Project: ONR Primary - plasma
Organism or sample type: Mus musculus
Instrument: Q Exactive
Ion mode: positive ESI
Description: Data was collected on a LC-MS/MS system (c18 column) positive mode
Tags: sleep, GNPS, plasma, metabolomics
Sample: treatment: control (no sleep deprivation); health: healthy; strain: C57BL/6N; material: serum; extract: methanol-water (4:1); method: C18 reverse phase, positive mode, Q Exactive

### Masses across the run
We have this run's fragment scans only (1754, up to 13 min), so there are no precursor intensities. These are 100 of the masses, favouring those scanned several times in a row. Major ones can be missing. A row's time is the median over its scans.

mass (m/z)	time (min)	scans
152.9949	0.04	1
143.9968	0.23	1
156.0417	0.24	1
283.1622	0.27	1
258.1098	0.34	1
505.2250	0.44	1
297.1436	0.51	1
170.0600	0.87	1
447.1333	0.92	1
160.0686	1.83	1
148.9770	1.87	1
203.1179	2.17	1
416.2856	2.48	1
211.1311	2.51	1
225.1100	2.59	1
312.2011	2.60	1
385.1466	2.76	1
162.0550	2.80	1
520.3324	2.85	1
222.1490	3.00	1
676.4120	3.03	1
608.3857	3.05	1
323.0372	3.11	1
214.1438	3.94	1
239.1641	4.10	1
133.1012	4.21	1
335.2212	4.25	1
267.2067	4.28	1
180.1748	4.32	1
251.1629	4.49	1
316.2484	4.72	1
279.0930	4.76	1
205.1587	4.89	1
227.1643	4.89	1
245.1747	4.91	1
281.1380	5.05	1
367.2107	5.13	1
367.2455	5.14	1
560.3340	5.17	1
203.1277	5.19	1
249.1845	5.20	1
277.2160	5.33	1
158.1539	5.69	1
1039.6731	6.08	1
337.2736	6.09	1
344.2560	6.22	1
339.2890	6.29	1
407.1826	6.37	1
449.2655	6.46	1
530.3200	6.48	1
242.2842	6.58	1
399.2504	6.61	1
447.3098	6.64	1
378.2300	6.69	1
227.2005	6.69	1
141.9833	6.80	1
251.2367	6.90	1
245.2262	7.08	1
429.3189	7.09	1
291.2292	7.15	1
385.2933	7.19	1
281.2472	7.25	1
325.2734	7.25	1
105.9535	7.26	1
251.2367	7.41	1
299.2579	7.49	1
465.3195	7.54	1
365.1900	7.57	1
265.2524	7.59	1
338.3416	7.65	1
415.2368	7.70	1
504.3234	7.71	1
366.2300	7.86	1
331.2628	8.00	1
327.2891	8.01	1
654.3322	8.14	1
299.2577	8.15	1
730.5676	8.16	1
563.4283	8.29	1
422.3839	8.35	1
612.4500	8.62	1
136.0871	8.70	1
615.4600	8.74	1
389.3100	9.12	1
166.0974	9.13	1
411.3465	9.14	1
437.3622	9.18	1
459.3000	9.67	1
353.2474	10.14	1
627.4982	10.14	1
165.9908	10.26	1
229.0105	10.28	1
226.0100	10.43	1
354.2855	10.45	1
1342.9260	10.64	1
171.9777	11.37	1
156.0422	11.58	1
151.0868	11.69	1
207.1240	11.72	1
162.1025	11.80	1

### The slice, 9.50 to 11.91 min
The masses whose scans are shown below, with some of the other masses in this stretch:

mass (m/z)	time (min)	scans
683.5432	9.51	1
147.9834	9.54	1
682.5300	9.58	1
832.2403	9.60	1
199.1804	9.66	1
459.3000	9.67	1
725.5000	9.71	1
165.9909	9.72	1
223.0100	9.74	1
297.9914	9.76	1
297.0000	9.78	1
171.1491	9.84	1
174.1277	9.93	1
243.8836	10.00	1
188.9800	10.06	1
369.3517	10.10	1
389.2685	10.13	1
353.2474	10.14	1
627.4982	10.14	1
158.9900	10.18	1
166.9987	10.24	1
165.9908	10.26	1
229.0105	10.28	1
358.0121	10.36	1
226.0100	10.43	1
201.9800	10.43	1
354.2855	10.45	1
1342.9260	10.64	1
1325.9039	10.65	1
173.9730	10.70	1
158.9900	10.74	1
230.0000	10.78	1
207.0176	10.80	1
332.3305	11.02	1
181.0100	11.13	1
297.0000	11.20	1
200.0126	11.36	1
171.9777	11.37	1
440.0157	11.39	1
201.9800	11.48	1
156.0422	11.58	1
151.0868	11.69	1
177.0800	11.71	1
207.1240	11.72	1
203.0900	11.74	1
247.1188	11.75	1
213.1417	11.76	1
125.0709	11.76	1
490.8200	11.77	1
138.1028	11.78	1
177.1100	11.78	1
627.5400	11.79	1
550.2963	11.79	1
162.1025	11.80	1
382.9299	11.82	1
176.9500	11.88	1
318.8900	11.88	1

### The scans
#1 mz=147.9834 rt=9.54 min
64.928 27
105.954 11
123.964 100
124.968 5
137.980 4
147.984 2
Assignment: Likely inorganic or metal-containing ion. Confidence 0.80.

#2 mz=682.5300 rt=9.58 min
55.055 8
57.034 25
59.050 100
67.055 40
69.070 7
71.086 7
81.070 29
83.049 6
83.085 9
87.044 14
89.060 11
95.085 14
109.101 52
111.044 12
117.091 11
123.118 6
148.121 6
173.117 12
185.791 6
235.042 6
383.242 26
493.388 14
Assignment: Candidate ion formulas, none certain: C36H78NO6P2+, score 0.16. Low-mass fragments fit 109.101 C8H13+, 81.070 C6H9+, 67.055 C5H7+, 59.050 C3H7O+, 57.034 C3H5O+.

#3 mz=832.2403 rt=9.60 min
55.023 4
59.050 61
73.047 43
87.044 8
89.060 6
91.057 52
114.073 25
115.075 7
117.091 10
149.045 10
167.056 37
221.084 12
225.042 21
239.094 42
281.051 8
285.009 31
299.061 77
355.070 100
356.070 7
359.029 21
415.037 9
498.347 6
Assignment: Likely siloxane background ion. Confidence 0.95.

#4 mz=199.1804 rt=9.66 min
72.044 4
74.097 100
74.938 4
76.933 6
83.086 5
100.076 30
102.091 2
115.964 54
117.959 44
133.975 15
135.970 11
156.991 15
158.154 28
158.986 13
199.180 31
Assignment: C11H23N2O+; most likely C11H22N2O as [M+H]+. No structure assigned. Confidence 0.74. Class: Organic carbonic acids and derivatives.
Possible structures for C11H22N2O [M+H]+ (probability): 3-cyclohexyl-1,1-diethylurea, CCN(CC)C(=O)NC1CCCCC1 (0.49); other (0.51)

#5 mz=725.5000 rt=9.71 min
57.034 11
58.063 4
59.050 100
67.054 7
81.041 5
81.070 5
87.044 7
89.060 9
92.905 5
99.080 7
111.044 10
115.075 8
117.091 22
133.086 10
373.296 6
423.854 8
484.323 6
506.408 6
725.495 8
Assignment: Candidate ion formulas, none certain: C44H69O8+, score 0.17. Low-mass fragments fit 133.086 C6H13O3+, 117.091 C6H13O2+, 111.044 C6H7O2+, 59.050 C3H7O+, 57.034 C3H5O+.

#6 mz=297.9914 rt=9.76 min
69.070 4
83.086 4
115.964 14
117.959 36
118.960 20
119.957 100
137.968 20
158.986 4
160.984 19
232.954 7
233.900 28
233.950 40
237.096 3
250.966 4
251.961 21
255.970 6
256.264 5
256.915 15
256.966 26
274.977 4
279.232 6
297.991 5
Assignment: Likely inorganic or metal-containing ion. Confidence 0.80.

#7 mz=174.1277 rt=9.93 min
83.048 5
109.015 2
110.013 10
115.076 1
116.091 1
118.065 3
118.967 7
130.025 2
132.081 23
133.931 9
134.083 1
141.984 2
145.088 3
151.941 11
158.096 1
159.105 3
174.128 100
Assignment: [M+H]+ of C12H15N; best candidate, uncertain: 2,2,4-Trimethyl-1,2-dihydroquinoline, CC1=CC(C)(C)Nc2ccccc21.

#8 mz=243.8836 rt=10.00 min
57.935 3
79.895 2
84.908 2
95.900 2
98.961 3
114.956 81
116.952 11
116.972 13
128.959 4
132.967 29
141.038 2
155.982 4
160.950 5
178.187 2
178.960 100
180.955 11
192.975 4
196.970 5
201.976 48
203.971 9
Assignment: Likely inorganic or metal-containing ion. Confidence 0.80.

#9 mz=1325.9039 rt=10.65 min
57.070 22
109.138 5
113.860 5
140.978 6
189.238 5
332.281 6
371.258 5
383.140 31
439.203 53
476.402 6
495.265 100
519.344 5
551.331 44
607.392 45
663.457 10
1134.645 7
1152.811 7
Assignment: [2M+H]+ of C42H63O4P, probably Tris(2,4-di-tert-butylphenyl)phosphate, CC(C)(C)c1ccc(OP(=O)(Oc2ccc(C(C)(C)C)cc2C(C)(C)C)Oc2ccc(C(C)(C)C)cc2C(C)(C)C)c(C(C)(C)C)c1. Confidence 0.76. Class: Organic phosphoric acids and derivatives. This ion alone may not settle the call.

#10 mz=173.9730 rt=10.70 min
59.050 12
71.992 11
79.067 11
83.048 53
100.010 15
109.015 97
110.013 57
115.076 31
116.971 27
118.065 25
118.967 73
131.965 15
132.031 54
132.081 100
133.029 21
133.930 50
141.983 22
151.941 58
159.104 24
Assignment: Unassigned.

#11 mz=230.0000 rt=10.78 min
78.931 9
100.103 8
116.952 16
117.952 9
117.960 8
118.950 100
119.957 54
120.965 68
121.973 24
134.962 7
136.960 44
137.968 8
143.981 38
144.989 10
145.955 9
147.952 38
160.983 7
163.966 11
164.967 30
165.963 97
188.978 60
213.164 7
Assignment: Likely inorganic or metal-containing ion. Confidence 0.80.

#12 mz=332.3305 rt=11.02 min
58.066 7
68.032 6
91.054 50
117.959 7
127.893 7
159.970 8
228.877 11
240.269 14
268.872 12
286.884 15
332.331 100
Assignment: Likely Benzyl-dimethyl-tetradecylammonium, CCCCCCCCCCCCCC[N+](C)(C)Cc1ccccc1 or a close isomer (C23H42N, [M]+). Confidence 0.87. Class: Benzene and substituted derivatives. A better scan would help confirm this.

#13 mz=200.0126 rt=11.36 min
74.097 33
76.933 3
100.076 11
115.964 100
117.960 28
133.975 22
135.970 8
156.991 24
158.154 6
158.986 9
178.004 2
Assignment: Likely inorganic or metal-containing ion. Confidence 0.80.

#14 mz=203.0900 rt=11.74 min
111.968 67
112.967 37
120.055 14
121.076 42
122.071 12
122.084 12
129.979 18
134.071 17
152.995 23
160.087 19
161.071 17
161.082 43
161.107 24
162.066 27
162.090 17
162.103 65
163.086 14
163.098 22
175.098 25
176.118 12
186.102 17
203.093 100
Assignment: Low-mass fragments fit 163.098 C8H11N4+, 161.082 C8H9N4+, 134.071 C7H8N3+, 121.076 C7H9N2+, 120.055 C6H6N3+.

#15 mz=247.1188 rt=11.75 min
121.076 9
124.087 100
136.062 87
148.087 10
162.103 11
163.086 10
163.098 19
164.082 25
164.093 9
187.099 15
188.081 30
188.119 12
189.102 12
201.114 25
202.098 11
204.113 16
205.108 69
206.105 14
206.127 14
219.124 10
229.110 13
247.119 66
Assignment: The ion is C12H15N4O2+. A better scan would help confirm this. Confidence 0.91.

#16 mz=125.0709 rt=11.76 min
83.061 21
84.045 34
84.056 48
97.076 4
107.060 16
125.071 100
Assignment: The ion is C6H9N2O+. Confidence 1.00. Class: Diazines.

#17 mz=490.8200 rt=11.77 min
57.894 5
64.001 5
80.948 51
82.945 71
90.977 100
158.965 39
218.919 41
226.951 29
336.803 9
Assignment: Likely inorganic or metal-containing ion. Confidence 0.80.

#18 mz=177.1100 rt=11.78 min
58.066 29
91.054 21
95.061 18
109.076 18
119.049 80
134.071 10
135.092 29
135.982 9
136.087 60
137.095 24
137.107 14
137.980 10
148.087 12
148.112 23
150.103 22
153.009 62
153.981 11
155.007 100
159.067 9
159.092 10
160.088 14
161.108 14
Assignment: Low-mass fragments fit 109.076 C6H9N2+, 95.061 C5H7N2+, 58.066 C3H8N+.

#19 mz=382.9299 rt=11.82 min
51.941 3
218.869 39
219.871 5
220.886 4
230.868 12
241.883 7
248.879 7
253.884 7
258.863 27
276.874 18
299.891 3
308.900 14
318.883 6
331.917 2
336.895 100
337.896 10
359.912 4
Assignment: Likely inorganic or metal-containing ion. Confidence 0.80.

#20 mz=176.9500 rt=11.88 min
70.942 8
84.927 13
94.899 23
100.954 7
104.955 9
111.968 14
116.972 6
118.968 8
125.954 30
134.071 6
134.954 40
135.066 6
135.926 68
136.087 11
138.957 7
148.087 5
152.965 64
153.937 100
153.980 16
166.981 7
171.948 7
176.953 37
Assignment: Likely inorganic or metal-containing ion. Confidence 0.80.

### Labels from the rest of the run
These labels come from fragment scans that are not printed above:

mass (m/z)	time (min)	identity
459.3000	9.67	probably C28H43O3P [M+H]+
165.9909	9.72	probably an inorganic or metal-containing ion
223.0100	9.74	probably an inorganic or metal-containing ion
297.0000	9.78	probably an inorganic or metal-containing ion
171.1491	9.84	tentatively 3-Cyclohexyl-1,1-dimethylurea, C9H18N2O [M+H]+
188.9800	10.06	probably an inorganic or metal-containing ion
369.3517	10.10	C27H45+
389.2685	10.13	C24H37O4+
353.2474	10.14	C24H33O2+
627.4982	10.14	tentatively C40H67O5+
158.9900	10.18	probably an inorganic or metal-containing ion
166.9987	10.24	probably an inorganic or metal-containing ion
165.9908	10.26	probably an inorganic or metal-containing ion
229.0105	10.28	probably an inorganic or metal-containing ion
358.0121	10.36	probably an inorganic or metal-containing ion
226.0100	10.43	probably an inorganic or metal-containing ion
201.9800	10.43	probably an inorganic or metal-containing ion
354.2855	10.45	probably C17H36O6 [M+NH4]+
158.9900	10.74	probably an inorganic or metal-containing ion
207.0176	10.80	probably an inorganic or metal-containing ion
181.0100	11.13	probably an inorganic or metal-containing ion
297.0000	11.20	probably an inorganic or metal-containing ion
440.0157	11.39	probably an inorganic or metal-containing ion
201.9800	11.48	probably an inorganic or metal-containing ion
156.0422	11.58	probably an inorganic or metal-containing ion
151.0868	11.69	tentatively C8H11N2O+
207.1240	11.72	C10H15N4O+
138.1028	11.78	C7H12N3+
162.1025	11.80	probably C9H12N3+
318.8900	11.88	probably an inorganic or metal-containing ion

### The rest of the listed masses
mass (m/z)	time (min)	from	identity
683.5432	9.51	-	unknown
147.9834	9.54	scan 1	probably an inorganic or metal-containing ion
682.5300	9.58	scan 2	unknown
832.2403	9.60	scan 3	probably a siloxane background ion
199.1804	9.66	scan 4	probably C11H22N2O [M+H]+
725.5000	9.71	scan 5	unknown
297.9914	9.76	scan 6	probably an inorganic or metal-containing ion
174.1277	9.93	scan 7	tentatively 2,2,4-Trimethyl-1,2-dihydroquinoline, C12H15N [M+H]+, usually a lab contaminant
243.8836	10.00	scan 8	probably an inorganic or metal-containing ion
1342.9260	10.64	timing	probably [2M+NH4]+ of the molecule that gives 1325.9039 (likely Tris(2,4-di-tert-butylphenyl)phosphate), usually a lab contaminant
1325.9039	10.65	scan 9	likely Tris(2,4-di-tert-butylphenyl)phosphate, C42H63O4P [2M+H]+, usually a lab contaminant
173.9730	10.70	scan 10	unknown
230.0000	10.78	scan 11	probably an inorganic or metal-containing ion
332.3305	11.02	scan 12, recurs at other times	likely Benzyl-dimethyl-tetradecylammonium or an isomer, C23H42N [M]+, usually a lab contaminant (perhaps background, or a peak's tail)
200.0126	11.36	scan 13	probably an inorganic or metal-containing ion
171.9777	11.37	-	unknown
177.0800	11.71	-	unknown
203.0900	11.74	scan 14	unknown
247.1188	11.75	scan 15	probably C12H15N4O2+
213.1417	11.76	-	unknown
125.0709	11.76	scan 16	C6H9N2O+
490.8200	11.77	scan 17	probably an inorganic or metal-containing ion
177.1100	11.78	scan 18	unknown
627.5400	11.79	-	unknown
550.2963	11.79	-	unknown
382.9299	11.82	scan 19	probably an inorganic or metal-containing ion
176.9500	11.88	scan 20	probably an inorganic or metal-containing ion

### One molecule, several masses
- At 10.65 min, 2 masses probably come from one molecule, likely Tris(2,4-di-tert-butylphenyl)phosphate (C42H63O4P), usually a lab contaminant: 1325.9039 [2M+H]+ and 1342.9260 [2M+NH4]+.